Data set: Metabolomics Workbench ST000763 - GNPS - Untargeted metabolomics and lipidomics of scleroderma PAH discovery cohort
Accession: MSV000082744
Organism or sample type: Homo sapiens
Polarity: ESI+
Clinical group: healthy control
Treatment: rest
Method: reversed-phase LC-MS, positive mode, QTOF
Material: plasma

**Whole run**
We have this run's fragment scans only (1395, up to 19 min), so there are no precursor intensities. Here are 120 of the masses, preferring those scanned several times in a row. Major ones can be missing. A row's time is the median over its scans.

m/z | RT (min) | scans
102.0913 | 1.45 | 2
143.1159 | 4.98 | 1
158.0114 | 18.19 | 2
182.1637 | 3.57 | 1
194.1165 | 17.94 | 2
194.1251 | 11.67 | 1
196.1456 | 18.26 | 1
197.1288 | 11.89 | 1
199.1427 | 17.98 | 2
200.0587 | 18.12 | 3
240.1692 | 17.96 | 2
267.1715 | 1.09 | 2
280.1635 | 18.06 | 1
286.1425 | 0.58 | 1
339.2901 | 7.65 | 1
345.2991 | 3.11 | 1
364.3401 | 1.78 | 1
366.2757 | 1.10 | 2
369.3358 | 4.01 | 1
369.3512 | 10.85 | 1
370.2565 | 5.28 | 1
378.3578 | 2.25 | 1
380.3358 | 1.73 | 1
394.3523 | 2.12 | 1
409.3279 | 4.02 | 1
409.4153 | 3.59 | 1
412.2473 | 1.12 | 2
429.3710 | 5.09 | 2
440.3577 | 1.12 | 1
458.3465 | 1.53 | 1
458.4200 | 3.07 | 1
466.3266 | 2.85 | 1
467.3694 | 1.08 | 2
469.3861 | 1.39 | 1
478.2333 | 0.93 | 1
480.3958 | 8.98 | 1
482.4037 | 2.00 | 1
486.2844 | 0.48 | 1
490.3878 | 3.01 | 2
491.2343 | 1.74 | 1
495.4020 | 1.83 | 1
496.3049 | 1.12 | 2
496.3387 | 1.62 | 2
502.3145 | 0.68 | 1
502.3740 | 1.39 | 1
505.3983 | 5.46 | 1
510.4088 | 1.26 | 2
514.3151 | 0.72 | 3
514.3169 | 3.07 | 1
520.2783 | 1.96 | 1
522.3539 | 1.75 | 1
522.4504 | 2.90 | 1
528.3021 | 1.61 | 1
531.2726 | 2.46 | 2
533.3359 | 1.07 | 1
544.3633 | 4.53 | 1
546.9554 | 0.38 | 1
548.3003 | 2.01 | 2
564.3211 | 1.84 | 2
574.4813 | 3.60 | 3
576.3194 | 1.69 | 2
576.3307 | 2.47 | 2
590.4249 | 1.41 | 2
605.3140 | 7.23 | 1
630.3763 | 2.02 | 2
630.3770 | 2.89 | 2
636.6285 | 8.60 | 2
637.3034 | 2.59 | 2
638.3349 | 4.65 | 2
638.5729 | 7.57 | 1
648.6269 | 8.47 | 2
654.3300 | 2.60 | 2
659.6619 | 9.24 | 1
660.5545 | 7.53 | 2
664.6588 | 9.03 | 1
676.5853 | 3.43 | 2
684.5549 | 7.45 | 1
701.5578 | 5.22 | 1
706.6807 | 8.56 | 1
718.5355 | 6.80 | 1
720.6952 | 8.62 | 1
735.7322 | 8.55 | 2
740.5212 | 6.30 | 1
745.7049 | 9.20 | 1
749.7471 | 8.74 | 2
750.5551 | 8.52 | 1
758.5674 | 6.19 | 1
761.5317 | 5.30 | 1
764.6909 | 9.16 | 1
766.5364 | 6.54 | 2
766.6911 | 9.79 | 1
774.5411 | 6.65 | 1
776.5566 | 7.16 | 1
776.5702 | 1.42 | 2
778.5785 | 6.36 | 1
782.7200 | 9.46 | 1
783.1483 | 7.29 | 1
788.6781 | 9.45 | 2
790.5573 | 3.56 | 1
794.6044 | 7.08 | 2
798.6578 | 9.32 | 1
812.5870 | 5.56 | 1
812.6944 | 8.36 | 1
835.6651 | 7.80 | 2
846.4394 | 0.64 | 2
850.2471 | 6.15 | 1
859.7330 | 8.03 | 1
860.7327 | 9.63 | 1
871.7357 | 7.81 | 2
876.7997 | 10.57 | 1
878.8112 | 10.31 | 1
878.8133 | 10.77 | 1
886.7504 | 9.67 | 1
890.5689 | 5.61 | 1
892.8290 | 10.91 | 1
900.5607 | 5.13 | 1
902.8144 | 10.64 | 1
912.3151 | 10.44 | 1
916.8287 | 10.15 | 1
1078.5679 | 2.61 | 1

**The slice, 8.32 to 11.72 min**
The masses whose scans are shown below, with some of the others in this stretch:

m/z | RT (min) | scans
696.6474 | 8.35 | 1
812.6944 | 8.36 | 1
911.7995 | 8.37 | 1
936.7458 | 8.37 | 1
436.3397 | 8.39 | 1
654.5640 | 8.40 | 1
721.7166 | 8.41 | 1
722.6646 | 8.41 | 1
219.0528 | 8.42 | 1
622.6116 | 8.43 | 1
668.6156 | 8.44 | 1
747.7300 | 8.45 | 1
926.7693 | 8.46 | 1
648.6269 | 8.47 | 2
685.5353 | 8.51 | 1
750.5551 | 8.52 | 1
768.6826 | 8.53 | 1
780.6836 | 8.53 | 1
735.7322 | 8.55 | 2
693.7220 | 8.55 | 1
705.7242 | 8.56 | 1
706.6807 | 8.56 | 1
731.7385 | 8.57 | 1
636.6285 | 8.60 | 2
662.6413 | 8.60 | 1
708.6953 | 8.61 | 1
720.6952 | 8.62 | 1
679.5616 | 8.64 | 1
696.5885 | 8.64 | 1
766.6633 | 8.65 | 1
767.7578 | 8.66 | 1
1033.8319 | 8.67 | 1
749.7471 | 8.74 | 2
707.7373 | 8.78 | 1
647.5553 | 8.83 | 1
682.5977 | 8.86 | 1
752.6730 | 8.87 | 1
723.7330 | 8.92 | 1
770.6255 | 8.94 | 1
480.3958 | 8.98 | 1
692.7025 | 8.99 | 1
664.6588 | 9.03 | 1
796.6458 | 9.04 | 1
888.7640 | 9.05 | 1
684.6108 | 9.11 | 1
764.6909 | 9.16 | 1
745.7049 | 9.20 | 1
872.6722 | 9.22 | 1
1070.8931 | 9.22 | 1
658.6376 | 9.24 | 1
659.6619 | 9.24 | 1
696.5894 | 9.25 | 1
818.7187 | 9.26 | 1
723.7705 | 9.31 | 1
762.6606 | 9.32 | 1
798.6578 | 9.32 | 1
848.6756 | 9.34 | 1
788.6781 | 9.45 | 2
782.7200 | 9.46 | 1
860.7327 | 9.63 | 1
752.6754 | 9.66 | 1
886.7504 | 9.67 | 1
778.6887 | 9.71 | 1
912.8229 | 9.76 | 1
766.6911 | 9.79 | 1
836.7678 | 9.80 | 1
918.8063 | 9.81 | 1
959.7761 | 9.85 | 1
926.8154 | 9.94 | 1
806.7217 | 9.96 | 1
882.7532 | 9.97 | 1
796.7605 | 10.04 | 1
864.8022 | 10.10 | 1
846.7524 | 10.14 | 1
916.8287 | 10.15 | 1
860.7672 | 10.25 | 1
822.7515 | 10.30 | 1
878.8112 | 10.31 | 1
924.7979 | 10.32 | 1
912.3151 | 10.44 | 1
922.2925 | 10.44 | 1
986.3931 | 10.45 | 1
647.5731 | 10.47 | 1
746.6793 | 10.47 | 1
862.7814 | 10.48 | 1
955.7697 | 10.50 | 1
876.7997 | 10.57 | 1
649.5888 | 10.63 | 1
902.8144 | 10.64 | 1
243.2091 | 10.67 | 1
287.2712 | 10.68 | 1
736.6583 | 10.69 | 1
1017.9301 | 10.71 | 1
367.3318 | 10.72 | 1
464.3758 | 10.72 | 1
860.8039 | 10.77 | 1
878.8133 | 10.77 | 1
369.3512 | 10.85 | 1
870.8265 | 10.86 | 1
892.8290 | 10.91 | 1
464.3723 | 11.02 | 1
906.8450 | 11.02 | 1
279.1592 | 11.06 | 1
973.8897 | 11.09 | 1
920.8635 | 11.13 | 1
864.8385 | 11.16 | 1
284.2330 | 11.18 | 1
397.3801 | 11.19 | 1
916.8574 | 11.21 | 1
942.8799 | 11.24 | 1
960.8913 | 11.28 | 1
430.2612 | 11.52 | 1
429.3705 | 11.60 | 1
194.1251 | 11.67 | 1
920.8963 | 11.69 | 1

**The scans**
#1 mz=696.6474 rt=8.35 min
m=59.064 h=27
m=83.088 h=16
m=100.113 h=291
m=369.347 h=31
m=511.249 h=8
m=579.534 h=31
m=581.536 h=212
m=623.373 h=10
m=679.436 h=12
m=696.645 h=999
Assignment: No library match. Candidate ion formulas, none certain: C43H86NO5+, score 0.76. Low-mass fragments fit 100.113 C6H14N+.

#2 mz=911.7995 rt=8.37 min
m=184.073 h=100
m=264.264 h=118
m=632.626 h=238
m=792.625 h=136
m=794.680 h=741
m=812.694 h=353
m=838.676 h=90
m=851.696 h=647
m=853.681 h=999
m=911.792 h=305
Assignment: Ion formula probably C54H107N2O8+. A better scan would help confirm this.

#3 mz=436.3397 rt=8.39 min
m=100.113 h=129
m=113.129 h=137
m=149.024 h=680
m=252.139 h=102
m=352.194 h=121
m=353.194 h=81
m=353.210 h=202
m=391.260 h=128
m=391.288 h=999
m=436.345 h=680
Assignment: Composition C26H46NO4+; not identified further. A better scan would help confirm this.

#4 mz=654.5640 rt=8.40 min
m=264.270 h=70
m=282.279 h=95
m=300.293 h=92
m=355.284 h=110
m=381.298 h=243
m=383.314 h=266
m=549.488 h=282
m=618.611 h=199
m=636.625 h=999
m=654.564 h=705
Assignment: Ion formula probably C39H76NO6+.

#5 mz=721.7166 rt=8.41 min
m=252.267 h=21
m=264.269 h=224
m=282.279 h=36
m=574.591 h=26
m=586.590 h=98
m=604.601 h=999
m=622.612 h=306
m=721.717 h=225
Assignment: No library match. Candidate ion formulas, none certain: C46H93N2O3+, score 0.36.

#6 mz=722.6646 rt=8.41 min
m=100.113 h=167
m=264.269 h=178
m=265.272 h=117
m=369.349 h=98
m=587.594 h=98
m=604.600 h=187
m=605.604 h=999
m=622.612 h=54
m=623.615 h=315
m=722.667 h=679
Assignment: Ion formula probably C45H88NO5+. Confidence 0.57.
Fragment ions:
- 100.113 C6H14N+
- 264.269 C18H34N+
- 604.600 C40H78NO2+
- 605.604 C44H77+
- 622.612 C40H80NO3+
- 623.615 C44H79O+
- 722.667 C45H88NO5+ precursor

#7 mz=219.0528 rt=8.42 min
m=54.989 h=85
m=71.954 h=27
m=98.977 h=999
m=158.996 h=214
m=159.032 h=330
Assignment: Likely metal adduct ion. Confidence 0.60.

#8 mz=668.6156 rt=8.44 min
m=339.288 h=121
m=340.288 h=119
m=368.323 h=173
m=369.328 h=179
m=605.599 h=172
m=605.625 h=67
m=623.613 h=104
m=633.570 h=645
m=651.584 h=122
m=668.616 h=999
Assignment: Likely inorganic or metal-containing ion. Confidence 0.80.

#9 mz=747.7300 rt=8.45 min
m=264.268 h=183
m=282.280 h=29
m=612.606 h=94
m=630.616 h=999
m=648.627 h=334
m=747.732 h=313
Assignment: A weak lead: Cer 48:3;O2, C48H91NO3, [M+NH4]+. Confidence 0.64.
Fragment ions:
- 264.268 C18H34N+
- 630.616 C42H80NO2+
- 648.627 C42H82NO3+ (loss of C6H13N)
- 747.732 C48H95N2O3+ precursor

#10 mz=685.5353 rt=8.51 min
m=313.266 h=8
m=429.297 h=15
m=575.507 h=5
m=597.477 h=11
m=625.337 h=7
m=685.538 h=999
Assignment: Ion formula probably C41H74NaO6+. Another ion of the same compound would help confirm this.

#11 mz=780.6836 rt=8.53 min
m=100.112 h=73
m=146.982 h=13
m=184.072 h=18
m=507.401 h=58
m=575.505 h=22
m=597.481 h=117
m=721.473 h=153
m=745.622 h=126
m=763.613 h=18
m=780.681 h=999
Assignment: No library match. Formula: undetermined. Low-mass fragments fit 100.112 C6H14N+.

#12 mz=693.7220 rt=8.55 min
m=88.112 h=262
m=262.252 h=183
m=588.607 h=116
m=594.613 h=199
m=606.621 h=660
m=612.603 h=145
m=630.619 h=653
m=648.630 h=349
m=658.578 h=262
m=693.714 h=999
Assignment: Likely inorganic or metal-containing ion. A better scan would help confirm this. Confidence 0.78.

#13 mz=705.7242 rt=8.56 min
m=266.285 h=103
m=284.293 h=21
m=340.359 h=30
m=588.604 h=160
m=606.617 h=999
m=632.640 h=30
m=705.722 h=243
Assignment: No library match. Candidate ion formulas, none certain: C46H93N2O2+, score 0.26.

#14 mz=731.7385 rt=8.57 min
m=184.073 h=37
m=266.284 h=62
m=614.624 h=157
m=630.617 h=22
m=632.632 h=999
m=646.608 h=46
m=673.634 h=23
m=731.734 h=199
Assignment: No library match. Candidate ion formulas, none certain: C48H95N2O2+, score 0.41.

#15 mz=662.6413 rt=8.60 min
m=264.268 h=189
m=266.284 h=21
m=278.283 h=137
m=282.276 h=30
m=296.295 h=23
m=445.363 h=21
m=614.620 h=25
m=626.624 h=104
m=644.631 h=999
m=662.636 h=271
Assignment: A weak lead: Cer 43:2;O2, C43H83NO3, [M+H]+. Confidence 0.59.
Fragment ions:
- 264.268 C18H34N+
- 278.283 C19H36N+
- 626.624 C43H80NO+ (loss of 2 H2O)
- 644.631 C43H82NO2+ (loss of H2O)

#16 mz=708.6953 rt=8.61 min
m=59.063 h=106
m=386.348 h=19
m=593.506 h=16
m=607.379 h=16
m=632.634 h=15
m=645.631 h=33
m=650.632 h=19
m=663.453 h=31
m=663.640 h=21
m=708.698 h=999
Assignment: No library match. Formula: undetermined. Mass differences fit C2H7N to 663.640.

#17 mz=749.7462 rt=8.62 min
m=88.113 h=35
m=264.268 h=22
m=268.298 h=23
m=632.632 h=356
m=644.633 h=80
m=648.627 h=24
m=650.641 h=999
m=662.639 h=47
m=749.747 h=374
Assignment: Ion formula probably C48H97N2O3+. A better scan would help confirm this.

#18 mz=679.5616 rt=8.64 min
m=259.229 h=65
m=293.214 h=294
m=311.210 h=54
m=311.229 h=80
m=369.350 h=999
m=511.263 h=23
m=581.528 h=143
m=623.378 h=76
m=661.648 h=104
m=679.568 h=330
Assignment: Ion formula probably C45H75O4+. Confidence 0.73. Class: Steroids and steroid derivatives.
Fragment ions:
- 369.350 C27H45+
- 581.528 C40H69O2+ (loss of C5H6O2)
- 679.568 C45H75O4+ precursor

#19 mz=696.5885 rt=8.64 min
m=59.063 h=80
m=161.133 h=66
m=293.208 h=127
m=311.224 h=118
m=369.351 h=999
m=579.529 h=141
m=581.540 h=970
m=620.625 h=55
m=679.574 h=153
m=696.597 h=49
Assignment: Ion formula probably C45H78NO4+. Confidence 0.68. Class: Steroids and steroid derivatives. A better scan would help confirm this.
Fragment ions:
- 161.133 C12H17+
- 311.224 C18H31O4+
- 369.351 C27H45+
- 696.597 C45H78NO4+ precursor

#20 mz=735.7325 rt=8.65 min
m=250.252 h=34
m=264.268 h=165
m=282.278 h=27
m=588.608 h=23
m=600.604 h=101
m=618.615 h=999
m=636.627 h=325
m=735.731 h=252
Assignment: A weak lead: Cer 47:2;O2, C47H91NO3, [M+NH4]+. Confidence 0.69.
Fragment ions:
- 264.268 C18H34N+
- 618.615 C41H80NO2+
- 636.627 C41H82NO3+ (loss of C6H13N)
- 735.731 C47H95N2O3+ precursor

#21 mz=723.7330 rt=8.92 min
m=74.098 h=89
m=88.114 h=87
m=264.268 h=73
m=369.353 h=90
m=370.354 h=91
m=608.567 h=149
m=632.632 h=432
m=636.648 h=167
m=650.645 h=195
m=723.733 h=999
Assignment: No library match. Candidate ion formulas, none certain: C46H95N2O3+, score 0.16.

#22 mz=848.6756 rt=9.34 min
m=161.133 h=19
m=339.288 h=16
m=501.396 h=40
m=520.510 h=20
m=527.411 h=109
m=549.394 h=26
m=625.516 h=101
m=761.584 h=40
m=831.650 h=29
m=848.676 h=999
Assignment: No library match. Formula: undetermined. Mass differences fit NH3 to 831.650. Low-mass fragments fit 161.133 C12H17+.

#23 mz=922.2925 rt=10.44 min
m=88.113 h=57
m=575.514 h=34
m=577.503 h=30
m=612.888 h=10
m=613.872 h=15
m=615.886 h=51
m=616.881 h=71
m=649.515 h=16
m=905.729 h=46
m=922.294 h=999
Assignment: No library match. Formula: undetermined. Low-mass fragments fit 88.113 C5H14N+.

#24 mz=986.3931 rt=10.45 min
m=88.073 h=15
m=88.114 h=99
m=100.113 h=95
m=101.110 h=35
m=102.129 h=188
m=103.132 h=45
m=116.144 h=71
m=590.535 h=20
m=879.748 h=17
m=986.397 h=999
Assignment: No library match. Formula: undetermined. Low-mass fragments fit 116.144 C7H18N+, 102.129 C6H16N+.

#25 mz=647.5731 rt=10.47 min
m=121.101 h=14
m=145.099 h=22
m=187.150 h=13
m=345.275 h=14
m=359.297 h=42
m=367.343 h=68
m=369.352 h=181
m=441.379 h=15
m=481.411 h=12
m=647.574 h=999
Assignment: Probably CE 18:3, C45H74O2, as [M+H]+. Confidence 0.76.
Fragment ions:
- 121.101 C9H13+
- 369.352 C27H45+
- 647.574 C45H75O2+ precursor

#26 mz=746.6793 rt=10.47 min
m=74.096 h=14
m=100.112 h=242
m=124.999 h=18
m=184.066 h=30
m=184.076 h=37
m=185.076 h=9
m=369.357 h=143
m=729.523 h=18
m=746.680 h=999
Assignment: Ion formula probably C51H88NO2+. Confidence 0.79.
Fragment ions:
- 184.076 C12H10NO+
- 746.680 C51H88NO2+ precursor

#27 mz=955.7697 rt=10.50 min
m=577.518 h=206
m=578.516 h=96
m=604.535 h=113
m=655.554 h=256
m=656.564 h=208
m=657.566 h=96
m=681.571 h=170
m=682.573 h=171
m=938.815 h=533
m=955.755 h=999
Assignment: Ion formula probably C61H104NaO6+. Another ion of the same compound would help confirm this.

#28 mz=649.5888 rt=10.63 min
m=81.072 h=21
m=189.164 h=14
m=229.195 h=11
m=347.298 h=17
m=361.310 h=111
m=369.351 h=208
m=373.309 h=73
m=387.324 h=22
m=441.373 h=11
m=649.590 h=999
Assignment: A weak lead: CE 18:2, C45H76O2, [M+H]+. Confidence 0.56.
Fragment ions:
- 189.164 C14H21+
- 229.195 C17H25+
- 361.310 C24H41O2+
- 369.351 C27H45+
- 373.309 C25H41O2+
- 387.324 C26H43O2+
- 441.373 C30H49O2+
- 649.590 C45H77O2+ precursor

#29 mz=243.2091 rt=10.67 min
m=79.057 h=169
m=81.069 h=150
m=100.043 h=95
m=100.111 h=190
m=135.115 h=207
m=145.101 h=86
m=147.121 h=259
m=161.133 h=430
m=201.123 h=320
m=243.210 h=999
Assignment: Ion formula probably C18H27+. A better scan would help confirm this.

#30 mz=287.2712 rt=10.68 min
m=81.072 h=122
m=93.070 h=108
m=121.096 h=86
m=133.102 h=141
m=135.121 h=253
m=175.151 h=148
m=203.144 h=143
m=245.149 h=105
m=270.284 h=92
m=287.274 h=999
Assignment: Ion formula probably C21H35+. A better scan would help confirm this.

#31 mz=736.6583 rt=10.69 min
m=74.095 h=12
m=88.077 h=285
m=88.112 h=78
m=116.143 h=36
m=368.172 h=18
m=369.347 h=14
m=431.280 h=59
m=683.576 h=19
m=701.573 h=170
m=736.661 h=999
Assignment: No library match. Formula: undetermined. Low-mass fragments fit 116.143 C7H18N+, 88.112 C5H14N+.

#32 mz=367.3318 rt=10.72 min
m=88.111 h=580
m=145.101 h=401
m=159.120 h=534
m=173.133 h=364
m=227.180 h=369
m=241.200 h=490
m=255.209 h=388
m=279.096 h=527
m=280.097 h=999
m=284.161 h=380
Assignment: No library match. Formula: undetermined. Low-mass fragments fit 145.101 C11H13+, 88.111 C5H14N+.

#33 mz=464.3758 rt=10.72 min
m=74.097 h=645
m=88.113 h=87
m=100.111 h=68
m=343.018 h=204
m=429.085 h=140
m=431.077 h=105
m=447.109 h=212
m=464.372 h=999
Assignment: Ion formula probably C28H50NO4+. Confidence 0.76. Class: Steroids and steroid derivatives.
Fragment ions:
- 74.097 C4H12N+
- 88.113 C5H14N+
- 100.111 C6H14N+
- 464.372 C28H50NO4+ precursor

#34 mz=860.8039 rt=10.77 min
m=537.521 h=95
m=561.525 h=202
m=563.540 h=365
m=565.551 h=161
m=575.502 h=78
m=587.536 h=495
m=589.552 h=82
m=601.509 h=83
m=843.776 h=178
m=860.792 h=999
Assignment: Composition C55H106NO5+; not identified further. Confidence 0.94. Class: Glycerolipids. A better scan would help confirm this.
Fragment ions:
- 537.521 C35H69O3+
- 561.525 C37H69O3+
- 563.540 C37H71O3+
- 575.502 C37H67O4+
- 589.552 C39H73O3+
- 843.776 C55H103O5+ (loss of NH3)

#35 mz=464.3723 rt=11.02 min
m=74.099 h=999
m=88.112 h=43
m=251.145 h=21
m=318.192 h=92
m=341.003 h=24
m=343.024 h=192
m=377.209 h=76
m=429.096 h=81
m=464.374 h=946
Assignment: Ion formula probably C28H50NO4+. A better scan would help confirm this.

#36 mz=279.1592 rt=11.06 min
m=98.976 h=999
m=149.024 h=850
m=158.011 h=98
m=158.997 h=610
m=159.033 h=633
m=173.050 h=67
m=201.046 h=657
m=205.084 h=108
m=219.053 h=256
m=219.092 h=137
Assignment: Reads as calcium adduct ion (CaC10H27N2O4+). Confidence 0.73.

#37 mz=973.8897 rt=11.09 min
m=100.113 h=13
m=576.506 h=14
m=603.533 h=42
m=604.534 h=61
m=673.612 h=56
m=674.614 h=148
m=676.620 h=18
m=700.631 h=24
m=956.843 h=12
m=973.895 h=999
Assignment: Ion formula probably C62H118NO6+. What was isolated is the M+1 isotope of that ion.

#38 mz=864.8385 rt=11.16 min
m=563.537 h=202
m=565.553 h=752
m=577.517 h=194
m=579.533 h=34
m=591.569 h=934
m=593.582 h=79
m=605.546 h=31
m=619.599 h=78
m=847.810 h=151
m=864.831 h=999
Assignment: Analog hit: TG 54:1 | [M+NH4]+ | delta -42.0106 | -C2H2O. That gives C55H106O5 ([M+NH4]+). Treat the relationship as a lead only.
Fragment ions:
- 563.537 C37H71O3+
- 565.553 C37H73O3+
- 579.533 C37H71O4+
- 591.569 C39H75O3+
- 847.810 C55H107O5+ (loss of NH3)
- 864.831 C55H110NO5+ precursor

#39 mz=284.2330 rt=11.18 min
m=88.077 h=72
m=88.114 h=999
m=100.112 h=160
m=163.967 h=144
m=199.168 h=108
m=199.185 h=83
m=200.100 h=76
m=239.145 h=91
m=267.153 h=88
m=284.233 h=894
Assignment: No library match. Formula: undetermined. Low-mass fragments fit 100.112 C6H14N+, 88.077 C4H10NO+.

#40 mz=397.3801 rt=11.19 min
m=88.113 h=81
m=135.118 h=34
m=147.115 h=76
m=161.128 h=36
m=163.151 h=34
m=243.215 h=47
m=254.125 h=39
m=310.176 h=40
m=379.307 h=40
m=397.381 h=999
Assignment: Ion formula probably C29H49+. A better scan would help confirm this.

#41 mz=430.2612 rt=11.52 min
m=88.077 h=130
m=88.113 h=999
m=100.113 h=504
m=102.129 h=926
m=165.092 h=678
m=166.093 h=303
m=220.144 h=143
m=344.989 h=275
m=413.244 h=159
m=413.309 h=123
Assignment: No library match. Formula: undetermined. Low-mass fragments fit 165.092 C10H13O2+, 102.129 C6H16N+, 88.113 C5H14N+.

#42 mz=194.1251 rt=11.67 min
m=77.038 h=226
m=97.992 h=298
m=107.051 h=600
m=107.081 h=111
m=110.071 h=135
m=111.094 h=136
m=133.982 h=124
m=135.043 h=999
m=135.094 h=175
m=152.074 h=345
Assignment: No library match. Formula: undetermined. Low-mass fragments fit 107.081 C3H11N2O2+.

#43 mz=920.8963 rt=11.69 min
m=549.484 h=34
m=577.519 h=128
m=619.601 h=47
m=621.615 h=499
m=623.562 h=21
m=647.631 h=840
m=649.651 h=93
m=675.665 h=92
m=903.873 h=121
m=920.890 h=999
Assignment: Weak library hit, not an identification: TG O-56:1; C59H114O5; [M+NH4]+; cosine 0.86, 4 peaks. Formula: undetermined. Mass differences fit NH3 to 903.873.

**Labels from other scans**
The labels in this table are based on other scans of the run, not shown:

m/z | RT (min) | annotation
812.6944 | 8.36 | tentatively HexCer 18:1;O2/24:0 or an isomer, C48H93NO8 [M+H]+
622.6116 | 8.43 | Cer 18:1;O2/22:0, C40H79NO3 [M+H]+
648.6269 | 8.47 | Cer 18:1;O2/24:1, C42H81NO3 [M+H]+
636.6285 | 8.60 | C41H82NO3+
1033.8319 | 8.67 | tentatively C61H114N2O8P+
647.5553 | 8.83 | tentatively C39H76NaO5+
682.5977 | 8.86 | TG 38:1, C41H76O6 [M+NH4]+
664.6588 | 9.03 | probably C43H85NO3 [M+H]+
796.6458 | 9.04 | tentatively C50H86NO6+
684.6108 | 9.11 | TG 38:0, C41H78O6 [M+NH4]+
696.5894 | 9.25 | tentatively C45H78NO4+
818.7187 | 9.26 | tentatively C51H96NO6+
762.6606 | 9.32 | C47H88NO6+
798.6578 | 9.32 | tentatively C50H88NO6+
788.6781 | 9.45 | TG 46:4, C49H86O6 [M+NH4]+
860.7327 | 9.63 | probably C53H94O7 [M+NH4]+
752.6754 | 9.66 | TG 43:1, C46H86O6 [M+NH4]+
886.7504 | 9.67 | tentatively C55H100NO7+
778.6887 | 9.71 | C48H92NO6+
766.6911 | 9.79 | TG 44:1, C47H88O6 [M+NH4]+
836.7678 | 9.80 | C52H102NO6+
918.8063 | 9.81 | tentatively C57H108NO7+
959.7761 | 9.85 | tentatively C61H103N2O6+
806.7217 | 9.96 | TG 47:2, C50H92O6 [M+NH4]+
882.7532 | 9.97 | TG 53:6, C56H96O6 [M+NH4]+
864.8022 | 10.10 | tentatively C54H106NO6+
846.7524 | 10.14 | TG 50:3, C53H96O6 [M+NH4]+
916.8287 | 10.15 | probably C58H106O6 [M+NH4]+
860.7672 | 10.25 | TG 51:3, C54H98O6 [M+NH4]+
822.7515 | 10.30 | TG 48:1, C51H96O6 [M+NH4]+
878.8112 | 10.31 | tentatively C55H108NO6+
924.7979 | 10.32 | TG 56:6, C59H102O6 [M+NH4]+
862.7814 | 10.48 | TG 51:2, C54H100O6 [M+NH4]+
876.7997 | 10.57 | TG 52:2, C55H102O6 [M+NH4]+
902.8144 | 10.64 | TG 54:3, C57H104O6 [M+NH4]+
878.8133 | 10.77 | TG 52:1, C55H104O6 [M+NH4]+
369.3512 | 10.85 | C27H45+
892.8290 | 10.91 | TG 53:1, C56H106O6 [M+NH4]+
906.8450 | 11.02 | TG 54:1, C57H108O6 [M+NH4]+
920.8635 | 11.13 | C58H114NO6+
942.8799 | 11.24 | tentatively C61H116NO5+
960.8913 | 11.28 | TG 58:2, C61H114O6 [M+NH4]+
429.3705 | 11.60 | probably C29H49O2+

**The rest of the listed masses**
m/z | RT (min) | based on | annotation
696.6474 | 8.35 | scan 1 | no label
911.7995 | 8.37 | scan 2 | tentatively C54H107N2O8+
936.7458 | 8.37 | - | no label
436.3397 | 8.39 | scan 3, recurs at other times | probably C26H46NO4+ (perhaps background, or a peak's tail)
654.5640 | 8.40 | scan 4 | tentatively C39H76NO6+
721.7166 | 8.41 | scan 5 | no label
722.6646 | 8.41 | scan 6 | tentatively C45H88NO5+
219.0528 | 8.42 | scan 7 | probably a metal adduct ion
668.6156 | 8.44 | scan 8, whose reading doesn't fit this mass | no label
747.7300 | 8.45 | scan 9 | tentatively Cer 48:3;O2, C48H91NO3 [M+NH4]+
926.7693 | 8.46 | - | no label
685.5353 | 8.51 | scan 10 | tentatively C41H74NaO6+
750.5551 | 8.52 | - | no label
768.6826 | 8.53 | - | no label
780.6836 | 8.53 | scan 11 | no label
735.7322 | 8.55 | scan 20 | tentatively Cer 47:2;O2, C47H91NO3 [M+NH4]+
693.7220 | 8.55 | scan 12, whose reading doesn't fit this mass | no label
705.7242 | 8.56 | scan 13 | no label
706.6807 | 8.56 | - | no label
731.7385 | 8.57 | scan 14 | no label
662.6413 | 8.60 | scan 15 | tentatively Cer 43:2;O2, C43H83NO3 [M+H]+
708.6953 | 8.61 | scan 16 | no label
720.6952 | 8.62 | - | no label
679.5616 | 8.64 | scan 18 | tentatively C45H75O4+
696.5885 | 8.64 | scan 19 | tentatively C45H78NO4+
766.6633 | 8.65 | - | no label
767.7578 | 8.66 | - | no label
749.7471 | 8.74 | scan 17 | tentatively C48H97N2O3+
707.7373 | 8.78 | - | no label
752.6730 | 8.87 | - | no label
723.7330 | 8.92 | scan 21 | no label
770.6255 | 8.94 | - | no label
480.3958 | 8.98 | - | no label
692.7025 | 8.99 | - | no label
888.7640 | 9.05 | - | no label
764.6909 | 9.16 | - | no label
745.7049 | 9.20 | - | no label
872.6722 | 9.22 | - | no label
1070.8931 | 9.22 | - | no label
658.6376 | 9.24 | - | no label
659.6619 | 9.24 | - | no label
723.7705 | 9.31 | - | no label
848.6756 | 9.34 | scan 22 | no label
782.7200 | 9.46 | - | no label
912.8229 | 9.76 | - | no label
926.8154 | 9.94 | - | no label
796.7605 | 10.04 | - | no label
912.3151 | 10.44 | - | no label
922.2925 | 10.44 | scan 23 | no label
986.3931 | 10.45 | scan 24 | no label
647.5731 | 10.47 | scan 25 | likely CE 18:3, C45H74O2 [M+H]+
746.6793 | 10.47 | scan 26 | tentatively C51H88NO2+
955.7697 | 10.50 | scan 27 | tentatively C61H104NaO6+
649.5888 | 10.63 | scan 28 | tentatively CE 18:2, C45H76O2 [M+H]+
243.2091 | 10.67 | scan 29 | tentatively C18H27+
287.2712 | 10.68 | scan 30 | tentatively C21H35+
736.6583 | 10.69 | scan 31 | no label
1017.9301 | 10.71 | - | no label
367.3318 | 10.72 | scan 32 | no label
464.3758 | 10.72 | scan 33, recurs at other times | tentatively C28H50NO4+ (perhaps background, or a peak's tail)
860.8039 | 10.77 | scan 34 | probably C55H106NO5+
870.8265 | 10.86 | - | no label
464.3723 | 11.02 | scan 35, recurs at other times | tentatively C28H50NO4+ (perhaps background, or a peak's tail)
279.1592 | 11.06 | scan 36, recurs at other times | probably a calcium adduct ion (perhaps background, or a peak's tail)
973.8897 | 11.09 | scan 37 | perhaps an isotope peak of C62H118NO6+
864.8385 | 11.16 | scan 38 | probably C55H106O5 [M+NH4]+
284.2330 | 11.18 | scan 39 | no label
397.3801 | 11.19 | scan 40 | tentatively C29H49+
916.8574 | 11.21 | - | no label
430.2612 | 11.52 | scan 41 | no label
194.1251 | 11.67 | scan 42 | no label
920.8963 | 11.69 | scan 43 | no label